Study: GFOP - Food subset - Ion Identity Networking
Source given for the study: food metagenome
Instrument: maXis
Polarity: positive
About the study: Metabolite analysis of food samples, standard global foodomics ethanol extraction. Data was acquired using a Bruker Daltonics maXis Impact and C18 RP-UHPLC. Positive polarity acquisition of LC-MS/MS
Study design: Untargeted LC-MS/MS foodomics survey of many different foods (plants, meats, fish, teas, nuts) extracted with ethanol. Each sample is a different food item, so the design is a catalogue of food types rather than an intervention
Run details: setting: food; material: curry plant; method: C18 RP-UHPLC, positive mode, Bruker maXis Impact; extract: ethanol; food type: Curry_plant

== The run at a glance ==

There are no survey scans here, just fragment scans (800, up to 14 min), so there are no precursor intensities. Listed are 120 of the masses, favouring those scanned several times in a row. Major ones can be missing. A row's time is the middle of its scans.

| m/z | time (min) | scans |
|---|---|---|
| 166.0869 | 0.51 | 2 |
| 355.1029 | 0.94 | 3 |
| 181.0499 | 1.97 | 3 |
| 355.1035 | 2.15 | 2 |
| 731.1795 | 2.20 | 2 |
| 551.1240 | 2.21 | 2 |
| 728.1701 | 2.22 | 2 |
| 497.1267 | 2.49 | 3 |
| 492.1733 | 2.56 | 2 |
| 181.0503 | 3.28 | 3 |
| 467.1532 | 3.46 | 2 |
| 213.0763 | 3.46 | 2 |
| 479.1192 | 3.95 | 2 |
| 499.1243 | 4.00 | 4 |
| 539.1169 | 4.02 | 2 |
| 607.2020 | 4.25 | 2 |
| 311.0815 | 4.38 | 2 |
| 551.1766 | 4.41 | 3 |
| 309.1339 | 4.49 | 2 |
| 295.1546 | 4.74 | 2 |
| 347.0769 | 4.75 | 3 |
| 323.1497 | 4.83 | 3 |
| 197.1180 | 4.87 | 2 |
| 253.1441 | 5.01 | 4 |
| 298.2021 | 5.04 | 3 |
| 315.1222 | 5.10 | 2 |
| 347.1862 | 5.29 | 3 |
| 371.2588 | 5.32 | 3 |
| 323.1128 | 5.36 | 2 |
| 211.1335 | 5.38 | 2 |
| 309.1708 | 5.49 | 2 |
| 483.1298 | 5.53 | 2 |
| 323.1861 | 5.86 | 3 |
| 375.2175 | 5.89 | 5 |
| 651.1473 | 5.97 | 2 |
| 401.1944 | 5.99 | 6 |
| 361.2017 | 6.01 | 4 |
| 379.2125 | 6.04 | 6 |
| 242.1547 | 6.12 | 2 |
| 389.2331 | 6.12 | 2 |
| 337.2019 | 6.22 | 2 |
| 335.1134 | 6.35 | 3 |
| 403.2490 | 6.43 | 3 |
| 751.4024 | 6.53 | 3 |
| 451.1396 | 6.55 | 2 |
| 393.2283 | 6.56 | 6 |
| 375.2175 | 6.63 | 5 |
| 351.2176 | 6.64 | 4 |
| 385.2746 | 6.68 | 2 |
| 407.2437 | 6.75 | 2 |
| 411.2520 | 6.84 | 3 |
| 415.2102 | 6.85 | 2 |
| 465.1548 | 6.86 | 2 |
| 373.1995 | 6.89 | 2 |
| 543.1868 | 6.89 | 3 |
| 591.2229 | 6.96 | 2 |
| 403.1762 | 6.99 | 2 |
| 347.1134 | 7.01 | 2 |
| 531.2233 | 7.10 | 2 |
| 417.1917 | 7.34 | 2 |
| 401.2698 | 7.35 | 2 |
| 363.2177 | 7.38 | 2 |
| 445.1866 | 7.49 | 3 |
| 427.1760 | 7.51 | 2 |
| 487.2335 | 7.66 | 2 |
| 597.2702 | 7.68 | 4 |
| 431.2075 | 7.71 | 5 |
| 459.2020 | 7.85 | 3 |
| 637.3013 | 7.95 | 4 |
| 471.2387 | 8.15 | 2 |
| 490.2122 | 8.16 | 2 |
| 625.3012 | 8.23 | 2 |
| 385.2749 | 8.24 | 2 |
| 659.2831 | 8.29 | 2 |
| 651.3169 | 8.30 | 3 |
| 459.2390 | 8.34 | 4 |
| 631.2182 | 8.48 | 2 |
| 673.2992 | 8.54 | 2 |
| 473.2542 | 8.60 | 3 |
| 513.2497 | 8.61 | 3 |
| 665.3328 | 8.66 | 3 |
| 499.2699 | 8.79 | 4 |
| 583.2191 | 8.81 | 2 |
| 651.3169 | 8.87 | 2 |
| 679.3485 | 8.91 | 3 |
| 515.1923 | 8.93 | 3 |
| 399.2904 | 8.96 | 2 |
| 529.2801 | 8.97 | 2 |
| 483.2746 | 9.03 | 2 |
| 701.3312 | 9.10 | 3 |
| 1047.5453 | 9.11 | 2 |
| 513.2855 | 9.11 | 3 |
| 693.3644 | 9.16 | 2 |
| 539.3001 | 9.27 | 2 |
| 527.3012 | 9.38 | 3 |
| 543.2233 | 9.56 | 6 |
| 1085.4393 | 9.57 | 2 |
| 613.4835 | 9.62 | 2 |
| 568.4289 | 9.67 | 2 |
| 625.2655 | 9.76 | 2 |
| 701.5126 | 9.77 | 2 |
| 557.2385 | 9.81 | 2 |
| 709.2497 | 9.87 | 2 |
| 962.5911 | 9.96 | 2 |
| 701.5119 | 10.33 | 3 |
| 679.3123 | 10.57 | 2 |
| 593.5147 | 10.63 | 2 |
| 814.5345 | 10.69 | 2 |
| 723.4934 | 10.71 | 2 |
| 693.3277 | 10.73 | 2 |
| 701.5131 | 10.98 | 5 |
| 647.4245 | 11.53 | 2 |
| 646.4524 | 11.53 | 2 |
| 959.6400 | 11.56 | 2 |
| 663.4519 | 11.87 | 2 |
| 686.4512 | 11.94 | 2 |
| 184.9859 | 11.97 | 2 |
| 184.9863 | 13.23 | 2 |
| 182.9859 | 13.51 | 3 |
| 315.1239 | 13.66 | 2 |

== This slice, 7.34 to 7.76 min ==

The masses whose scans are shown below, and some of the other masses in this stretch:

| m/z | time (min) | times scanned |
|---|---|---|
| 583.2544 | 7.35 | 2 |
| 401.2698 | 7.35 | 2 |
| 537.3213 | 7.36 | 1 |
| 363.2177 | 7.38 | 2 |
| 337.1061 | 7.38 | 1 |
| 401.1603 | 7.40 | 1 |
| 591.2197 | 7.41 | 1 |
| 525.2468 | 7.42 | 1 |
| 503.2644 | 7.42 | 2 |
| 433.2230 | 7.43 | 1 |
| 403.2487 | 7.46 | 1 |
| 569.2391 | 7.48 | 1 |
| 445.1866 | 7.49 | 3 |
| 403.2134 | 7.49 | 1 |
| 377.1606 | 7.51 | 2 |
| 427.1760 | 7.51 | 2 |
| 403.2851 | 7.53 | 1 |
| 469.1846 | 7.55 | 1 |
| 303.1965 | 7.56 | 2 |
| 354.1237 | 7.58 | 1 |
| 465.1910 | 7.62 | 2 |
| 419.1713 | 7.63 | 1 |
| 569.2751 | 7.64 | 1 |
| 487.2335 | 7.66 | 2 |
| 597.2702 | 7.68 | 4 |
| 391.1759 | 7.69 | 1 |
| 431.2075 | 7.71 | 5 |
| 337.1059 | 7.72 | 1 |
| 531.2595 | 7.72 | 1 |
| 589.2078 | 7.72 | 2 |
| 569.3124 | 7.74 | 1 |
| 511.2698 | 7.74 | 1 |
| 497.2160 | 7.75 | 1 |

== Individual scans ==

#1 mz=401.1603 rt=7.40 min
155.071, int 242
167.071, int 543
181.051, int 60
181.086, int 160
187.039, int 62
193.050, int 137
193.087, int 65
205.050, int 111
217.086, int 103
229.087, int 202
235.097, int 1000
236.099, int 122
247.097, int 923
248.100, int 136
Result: Likely formula C22H24O7 ([M+H]+, ion C22H25O7+).
Assigned peaks: 247.097 = C14H15O4+ | 235.097 = C13H15O4+ | 229.087 = C14H13O3+ | 217.086 = C13H13O3+ | 205.050 = C11H9O4+ | 193.087 = C11H13O3+ | 193.050 = C10H9O4+ | 187.039 = C11H7O3+ | 181.086 = C10H13O3+ | 181.051 = C9H9O4+

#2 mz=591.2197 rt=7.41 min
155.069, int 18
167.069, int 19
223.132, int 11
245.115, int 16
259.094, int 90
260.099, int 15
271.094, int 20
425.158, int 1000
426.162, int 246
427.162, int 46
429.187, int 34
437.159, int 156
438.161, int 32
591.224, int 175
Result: Likely formula C31H36O10 ([M+Na]+, ion C31H36NaO10+). This ion alone may not settle the call.
Assigned peaks: 591.224 = C31H36NaO10+ precursor | 259.094 = C13H16NaO4+

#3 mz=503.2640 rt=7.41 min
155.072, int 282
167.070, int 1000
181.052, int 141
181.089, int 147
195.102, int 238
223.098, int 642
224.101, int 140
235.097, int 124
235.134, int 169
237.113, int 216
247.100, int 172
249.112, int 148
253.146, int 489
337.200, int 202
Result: Best ion formula, uncertain: C28H39O8+.
Assigned peaks: 337.200 = C19H29O5+ | 249.112 = C14H17O4+ | 237.113 = C13H17O4+ | 235.134 = C14H19O3+ | 235.097 = C13H15O4+ | 223.098 = C12H15O4+ | 195.102 = C11H15O3+

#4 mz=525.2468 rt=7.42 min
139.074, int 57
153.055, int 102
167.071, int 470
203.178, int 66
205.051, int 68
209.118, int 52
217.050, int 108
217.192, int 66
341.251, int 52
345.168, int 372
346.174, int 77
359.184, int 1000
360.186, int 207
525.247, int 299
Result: Best ion formula, uncertain: C28H38NaO8+.
Assigned peaks: 525.247 = C28H38NaO8+ precursor | 359.184 = C19H28NaO5+ | 345.168 = C18H26NaO5+ | 217.050 = C12H9O4+ | 209.118 = C12H17O3+ | 205.051 = C11H9O4+ | 153.055 = C8H9O3+ | 139.074 = C6H12NaO2+

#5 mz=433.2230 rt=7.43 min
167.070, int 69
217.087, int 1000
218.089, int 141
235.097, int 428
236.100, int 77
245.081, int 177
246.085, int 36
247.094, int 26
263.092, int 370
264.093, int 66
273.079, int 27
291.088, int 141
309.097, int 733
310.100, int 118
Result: Best ion formula, uncertain: C24H33O7+.
Assigned peaks: 309.097 = C15H17O7+ | 291.088 = C15H15O6+ | 263.092 = C14H15O5+ | 245.081 = C14H13O4+ | 235.097 = C13H15O4+ | 217.087 = C13H13O3+

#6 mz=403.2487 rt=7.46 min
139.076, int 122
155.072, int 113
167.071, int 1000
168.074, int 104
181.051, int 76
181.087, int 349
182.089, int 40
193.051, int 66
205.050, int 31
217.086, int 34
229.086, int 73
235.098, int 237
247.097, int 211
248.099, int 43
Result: Likely formula C24H34O5 ([M+H]+, ion C24H35O5+).
Assigned peaks: 247.097 = C14H15O4+ | 235.098 = C13H15O4+ | 229.086 = C14H13O3+ | 193.051 = C10H9O4+ | 181.087 = C10H13O3+ | 181.051 = C9H9O4+ | 139.076 = C8H11O2+

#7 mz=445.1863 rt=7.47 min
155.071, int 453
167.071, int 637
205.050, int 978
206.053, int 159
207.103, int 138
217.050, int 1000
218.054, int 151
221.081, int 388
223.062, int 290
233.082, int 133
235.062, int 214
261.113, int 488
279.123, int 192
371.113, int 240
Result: Likely formula C24H28O8 ([M+H]+, ion C24H29O8+).
Assigned peaks: 371.113 = C20H19O7+ | 279.123 = C15H19O5+ | 261.113 = C15H17O4+ | 235.062 = C12H11O5+ | 233.082 = C13H13O4+ | 221.081 = C12H13O4+ | 217.050 = C12H9O4+ | 207.103 = C12H15O3+ | 205.050 = C11H9O4+

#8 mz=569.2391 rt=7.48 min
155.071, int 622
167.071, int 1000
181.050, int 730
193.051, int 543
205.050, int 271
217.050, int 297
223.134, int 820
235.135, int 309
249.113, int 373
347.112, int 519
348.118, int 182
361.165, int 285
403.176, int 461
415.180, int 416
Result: Appears at about the same time as scan 2, and the two masses fit one molecule, C31H36O10, as [M+Na]+ there and [M+H]+ here. So this ion is probably C31H37O10+.
Assigned peaks: 403.176 = C22H27O7+ | 361.165 = C20H25O6+ | 347.112 = C18H19O7+ | 249.113 = C14H17O4+ | 223.134 = C13H19O3+ | 217.050 = C12H9O4+ | 205.050 = C11H9O4+ | 193.051 = C10H9O4+ | 181.050 = C9H9O4+

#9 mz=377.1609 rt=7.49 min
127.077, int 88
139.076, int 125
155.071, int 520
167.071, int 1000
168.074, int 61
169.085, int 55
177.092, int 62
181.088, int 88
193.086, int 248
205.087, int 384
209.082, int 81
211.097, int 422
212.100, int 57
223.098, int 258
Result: Likely formula C20H24O7 ([M+H]+, ion C20H25O7+).
Assigned peaks: 223.098 = C12H15O4+ | 211.097 = C11H15O4+ | 209.082 = C11H13O4+ | 205.087 = C12H13O3+ | 193.086 = C11H13O3+ | 177.092 = C11H13O2+ | 169.085 = C9H13O3+ | 139.076 = C8H11O2+

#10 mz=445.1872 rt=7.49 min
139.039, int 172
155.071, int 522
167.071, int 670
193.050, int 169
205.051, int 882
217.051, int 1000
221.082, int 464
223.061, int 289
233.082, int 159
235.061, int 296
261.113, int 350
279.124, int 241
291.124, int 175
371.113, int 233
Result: Likely formula C24H28O8 ([M+H]+, ion C24H29O8+).
Assigned peaks: 371.113 = C20H19O7+ | 291.124 = C16H19O5+ | 279.124 = C15H19O5+ | 261.113 = C15H17O4+ | 235.061 = C12H11O5+ | 233.082 = C13H13O4+ | 223.061 = C11H11O5+ | 221.082 = C12H13O4+ | 217.051 = C12H9O4+ | 205.051 = C11H9O4+ | 193.050 = C10H9O4+ | 139.039 = C7H7O3+

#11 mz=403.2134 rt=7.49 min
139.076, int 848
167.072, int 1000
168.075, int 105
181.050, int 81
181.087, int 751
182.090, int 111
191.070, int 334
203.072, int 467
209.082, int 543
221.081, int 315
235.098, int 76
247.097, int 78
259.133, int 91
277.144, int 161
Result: Best ion formula, uncertain: C23H31O6+.
Assigned peaks: 277.144 = C16H21O4+ | 259.133 = C16H19O3+ | 247.097 = C14H15O4+ | 235.098 = C13H15O4+ | 221.081 = C12H13O4+ | 209.082 = C11H13O4+ | 203.072 = C12H11O3+ | 191.070 = C11H11O3+ | 181.087 = C10H13O3+ | 181.050 = C9H9O4+ | 139.076 = C8H11O2+

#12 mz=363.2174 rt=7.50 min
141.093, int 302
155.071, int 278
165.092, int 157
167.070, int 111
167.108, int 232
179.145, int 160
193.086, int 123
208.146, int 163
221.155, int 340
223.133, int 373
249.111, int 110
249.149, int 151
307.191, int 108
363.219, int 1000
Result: Ion formula C21H31O5+; adduct and structure open.
Assigned peaks: 363.219 = C21H31O5+ precursor | 307.191 = C18H27O4+ | 249.149 = C15H21O3+ | 223.133 = C13H19O3+ | 221.155 = C14H21O2+ | 208.146 = C13H20O2+• | 193.086 = C11H13O3+ | 179.145 = C12H19O+ | 165.092 = C10H13O2+

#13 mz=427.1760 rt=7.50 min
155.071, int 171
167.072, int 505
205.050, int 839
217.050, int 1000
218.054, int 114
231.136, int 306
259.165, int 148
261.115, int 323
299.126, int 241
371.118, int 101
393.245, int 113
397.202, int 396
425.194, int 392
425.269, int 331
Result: Best ion formula, uncertain: C24H27O7+.
Assigned peaks: 217.050 = C12H9O4+ | 205.050 = C11H9O4+

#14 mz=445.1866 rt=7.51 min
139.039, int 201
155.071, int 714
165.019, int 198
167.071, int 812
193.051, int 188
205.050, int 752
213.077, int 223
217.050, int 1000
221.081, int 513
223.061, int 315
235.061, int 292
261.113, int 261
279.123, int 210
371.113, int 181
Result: Likely formula C24H28O8 ([M+H]+, ion C24H29O8+).
Assigned peaks: 371.113 = C20H19O7+ | 279.123 = C15H19O5+ | 261.113 = C15H17O4+ | 235.061 = C12H11O5+ | 223.061 = C11H11O5+ | 221.081 = C12H13O4+ | 217.050 = C12H9O4+ | 213.077 = C10H13O5+ | 205.050 = C11H9O4+ | 193.051 = C10H9O4+ | 165.019 = C8H5O4+ | 139.039 = C7H7O3+

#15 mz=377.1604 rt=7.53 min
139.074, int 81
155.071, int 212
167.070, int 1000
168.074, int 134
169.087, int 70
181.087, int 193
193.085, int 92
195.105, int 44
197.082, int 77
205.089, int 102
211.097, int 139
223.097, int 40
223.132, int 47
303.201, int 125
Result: Likely formula C20H24O7 ([M+H]+, ion C20H25O7+).
Assigned peaks: 223.097 = C12H15O4+ | 211.097 = C11H15O4+ | 197.082 = C10H13O4+ | 193.085 = C11H13O3+ | 181.087 = C10H13O3+ | 169.087 = C9H13O3+

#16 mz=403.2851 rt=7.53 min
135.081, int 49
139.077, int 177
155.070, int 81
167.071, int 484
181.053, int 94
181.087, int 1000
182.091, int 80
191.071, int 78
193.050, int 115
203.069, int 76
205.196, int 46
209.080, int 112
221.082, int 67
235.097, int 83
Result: Ion formula C25H39O4+; adduct and structure open.
Assigned peaks: 235.097 = C13H15O4+ | 221.082 = C12H13O4+ | 209.080 = C11H13O4+ | 205.196 = C15H25+ | 193.050 = C10H9O4+ | 191.071 = C11H11O3+ | 181.087 = C10H13O3+ | 135.081 = C9H11O+

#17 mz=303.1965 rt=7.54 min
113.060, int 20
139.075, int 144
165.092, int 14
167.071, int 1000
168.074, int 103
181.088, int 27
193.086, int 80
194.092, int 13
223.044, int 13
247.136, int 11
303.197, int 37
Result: Likely formula C19H26O3 ([M+H]+, ion C19H27O3+).
Ranked candidates for C19H26O3 [M+H]+: COc1cc2c(cc1OC)OC1(C=CC(C(C)C)CC1)CC2 (14%) | none of these (86%)
Assigned peaks: 303.197 = C19H27O3+ precursor | 193.086 = C11H13O3+ | 139.075 = C8H11O2+

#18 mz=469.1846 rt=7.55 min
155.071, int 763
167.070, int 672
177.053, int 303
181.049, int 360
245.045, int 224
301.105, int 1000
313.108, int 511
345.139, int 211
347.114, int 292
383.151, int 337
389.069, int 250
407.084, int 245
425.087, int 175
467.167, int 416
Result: Best ion formula, uncertain: C24H30NaO8+.
Assigned peaks: 383.151 = C22H23O6+ | 347.114 = C18H19O7+ | 313.108 = C18H17O5+ | 301.105 = C15H18NaO5+ | 245.045 = C13H9O5+ | 181.049 = C9H9O4+ | 177.053 = C8H10NaO3+

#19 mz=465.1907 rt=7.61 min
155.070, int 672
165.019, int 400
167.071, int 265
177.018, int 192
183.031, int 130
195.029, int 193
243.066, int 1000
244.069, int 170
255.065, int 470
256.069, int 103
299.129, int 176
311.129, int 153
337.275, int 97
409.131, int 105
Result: Best ion formula, uncertain: C27H29O7+.
Assigned peaks: 409.131 = C23H21O7+ | 311.129 = C19H19O4+ | 299.129 = C18H19O4+ | 255.065 = C15H11O4+ | 243.066 = C14H11O4+ | 195.029 = C9H7O5+ | 177.018 = C9H5O4+ | 165.019 = C8H5O4+

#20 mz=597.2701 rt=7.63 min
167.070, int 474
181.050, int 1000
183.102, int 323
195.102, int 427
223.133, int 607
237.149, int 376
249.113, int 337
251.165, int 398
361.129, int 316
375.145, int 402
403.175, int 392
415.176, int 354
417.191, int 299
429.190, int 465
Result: Likely formula C33H40O10 ([M+H]+, ion C33H41O10+). This scan alone may not settle the call.
Assigned peaks: 429.190 = C24H29O7+ | 417.191 = C23H29O7+ | 415.176 = C23H27O7+ | 403.175 = C22H27O7+ | 375.145 = C20H23O7+ | 361.129 = C19H21O7+ | 251.165 = C15H23O3+ | 249.113 = C14H17O4+ | 237.149 = C14H21O3+ | 223.133 = C13H19O3+ | 195.102 = C11H15O3+ | 183.102 = C10H15O3+ | 181.050 = C9H9O4+

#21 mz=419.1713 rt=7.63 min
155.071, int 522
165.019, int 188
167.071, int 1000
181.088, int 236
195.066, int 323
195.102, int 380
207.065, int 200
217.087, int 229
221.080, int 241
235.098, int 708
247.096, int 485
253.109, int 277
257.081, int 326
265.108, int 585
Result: Likely formula C22H26O8 ([M+H]+, ion C22H27O8+).
Assigned peaks: 265.108 = C14H17O5+ | 257.081 = C15H13O4+ | 247.096 = C14H15O4+ | 235.098 = C13H15O4+ | 221.080 = C12H13O4+ | 217.087 = C13H13O3+ | 207.065 = C11H11O4+ | 195.102 = C11H15O3+ | 195.066 = C10H11O4+ | 165.019 = C8H5O4+

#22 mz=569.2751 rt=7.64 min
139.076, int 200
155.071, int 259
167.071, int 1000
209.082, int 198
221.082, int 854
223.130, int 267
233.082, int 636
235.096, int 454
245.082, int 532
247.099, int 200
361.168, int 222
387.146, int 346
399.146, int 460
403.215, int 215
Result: Best ion formula, uncertain: C32H41O9+.
Assigned peaks: 403.215 = C23H31O6+ | 399.146 = C22H23O7+ | 387.146 = C21H23O7+ | 245.082 = C14H13O4+ | 235.096 = C13H15O4+ | 233.082 = C13H13O4+ | 221.082 = C12H13O4+ | 209.082 = C11H13O4+ | 139.076 = C8H11O2+

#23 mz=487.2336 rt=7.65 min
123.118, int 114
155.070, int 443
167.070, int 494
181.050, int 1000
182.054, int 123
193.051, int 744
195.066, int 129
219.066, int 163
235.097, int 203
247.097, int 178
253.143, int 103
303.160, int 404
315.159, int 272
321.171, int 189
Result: Likely formula C27H34O8 ([M+H]+, ion C27H35O8+).
Assigned peaks: 321.171 = C18H25O5+ | 315.159 = C19H23O4+ | 303.160 = C18H23O4+ | 253.143 = C14H21O4+ | 247.097 = C14H15O4+ | 235.097 = C13H15O4+ | 219.066 = C12H11O4+ | 195.066 = C10H11O4+ | 193.051 = C10H9O4+ | 181.050 = C9H9O4+

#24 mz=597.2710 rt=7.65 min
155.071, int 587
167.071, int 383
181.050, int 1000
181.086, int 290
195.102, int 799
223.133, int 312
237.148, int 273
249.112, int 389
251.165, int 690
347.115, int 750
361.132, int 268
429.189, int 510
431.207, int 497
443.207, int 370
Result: Likely formula C33H40O10 ([M+H]+, ion C33H41O10+). This scan alone may not settle the call.
Assigned peaks: 443.207 = C25H31O7+ | 431.207 = C24H31O7+ | 429.189 = C24H29O7+ | 347.115 = C18H19O7+ | 251.165 = C15H23O3+ | 249.112 = C14H17O4+ | 237.148 = C14H21O3+ | 223.133 = C13H19O3+ | 195.102 = C11H15O3+ | 181.086 = C10H13O3+ | 181.050 = C9H9O4+

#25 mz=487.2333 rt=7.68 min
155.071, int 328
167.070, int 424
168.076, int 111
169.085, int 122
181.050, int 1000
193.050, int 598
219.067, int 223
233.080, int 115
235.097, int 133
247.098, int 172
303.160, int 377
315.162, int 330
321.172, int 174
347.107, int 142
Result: Likely formula C27H34O8 ([M+H]+, ion C27H35O8+).
Assigned peaks: 321.172 = C18H25O5+ | 303.160 = C18H23O4+ | 247.098 = C14H15O4+ | 235.097 = C13H15O4+ | 233.080 = C13H13O4+ | 219.067 = C12H11O4+ | 193.050 = C10H9O4+ | 181.050 = C9H9O4+ | 169.085 = C9H13O3+

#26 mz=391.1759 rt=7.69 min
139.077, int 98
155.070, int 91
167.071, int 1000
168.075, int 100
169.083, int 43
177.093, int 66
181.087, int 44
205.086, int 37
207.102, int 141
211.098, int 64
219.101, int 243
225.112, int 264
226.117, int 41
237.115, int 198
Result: Likely formula C21H26O7 ([M+H]+, ion C21H27O7+).
Ranked candidates for C21H26O7 [M+H]+: CCc1oc(=O)c(Cc2c(OC)cc(O)c(C(=O)C(C)CC)c2O)c(O)c1C (14%) | none of these (86%)
Assigned peaks: 225.112 = C12H17O4+ | 219.101 = C13H15O3+ | 207.102 = C12H15O3+ | 181.087 = C10H13O3+

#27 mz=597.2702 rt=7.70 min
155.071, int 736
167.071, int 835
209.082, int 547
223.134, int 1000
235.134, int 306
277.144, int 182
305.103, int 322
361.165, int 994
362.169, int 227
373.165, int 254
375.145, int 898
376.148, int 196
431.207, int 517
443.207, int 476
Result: Likely formula C33H40O10 ([M+H]+, ion C33H41O10+).
Assigned peaks: 443.207 = C25H31O7+ | 431.207 = C24H31O7+ | 375.145 = C20H23O7+ | 373.165 = C21H25O6+ | 361.165 = C20H25O6+ | 305.103 = C16H17O6+ | 277.144 = C16H21O4+ | 235.134 = C14H19O3+ | 223.134 = C13H19O3+ | 209.082 = C11H13O4+

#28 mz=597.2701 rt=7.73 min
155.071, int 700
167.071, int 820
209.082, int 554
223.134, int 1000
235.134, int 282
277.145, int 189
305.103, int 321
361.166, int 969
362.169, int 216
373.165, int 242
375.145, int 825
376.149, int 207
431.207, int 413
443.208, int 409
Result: Likely formula C33H40O10 ([M+H]+, ion C33H41O10+).
Assigned peaks: 443.208 = C25H31O7+ | 431.207 = C24H31O7+ | 375.145 = C20H23O7+ | 373.165 = C21H25O6+ | 361.166 = C20H25O6+ | 305.103 = C16H17O6+ | 277.145 = C16H21O4+ | 235.134 = C14H19O3+ | 223.134 = C13H19O3+ | 209.082 = C11H13O4+

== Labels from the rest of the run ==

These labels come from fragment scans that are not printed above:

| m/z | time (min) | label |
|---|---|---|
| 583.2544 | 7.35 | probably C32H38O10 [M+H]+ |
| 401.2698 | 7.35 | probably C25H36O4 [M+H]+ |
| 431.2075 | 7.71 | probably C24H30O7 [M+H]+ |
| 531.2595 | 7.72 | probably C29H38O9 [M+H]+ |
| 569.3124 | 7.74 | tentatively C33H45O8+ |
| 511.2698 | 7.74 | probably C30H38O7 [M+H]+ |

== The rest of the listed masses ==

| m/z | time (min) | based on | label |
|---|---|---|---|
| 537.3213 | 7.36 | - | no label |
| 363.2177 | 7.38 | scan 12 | C21H31O5+ |
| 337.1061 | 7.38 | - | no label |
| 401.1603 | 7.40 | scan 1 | probably C22H24O7 [M+H]+ |
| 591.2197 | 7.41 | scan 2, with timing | probably [M+Na]+ of the molecule that gives 569.2391 (C31H36O10) |
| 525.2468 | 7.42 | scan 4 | tentatively C28H38NaO8+ |
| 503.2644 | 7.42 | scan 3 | tentatively C28H39O8+ |
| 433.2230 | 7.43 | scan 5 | tentatively C24H33O7+ |
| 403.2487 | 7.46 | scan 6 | probably C24H34O5 [M+H]+ |
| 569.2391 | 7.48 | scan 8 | probably C31H36O10 [M+H]+ |
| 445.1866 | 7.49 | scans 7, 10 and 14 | probably C24H28O8 [M+H]+ |
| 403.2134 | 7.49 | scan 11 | tentatively C23H31O6+ |
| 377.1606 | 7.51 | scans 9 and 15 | probably C20H24O7 [M+H]+ |
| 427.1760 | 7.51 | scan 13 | tentatively C24H27O7+ |
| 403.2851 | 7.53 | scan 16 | C25H39O4+ |
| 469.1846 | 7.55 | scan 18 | tentatively C24H30NaO8+ |
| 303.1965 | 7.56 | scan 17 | probably C19H26O3 [M+H]+ |
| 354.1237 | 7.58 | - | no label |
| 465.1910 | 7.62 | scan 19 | tentatively C27H29O7+ |
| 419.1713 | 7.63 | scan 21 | probably C22H26O8 [M+H]+ |
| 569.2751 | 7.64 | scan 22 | tentatively C32H41O9+ |
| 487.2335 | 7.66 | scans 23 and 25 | probably C27H34O8 [M+H]+ |
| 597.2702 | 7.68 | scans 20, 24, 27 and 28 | probably C33H40O10 [M+H]+ |
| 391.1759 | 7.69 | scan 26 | probably C21H26O7 [M+H]+ |
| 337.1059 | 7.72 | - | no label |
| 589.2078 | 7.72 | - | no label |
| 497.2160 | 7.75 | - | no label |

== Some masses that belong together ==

- At 7.48 min, 2 masses probably come from one molecule, C31H36O10: 569.2391 [M+H]+ and 591.2197 [M+Na]+.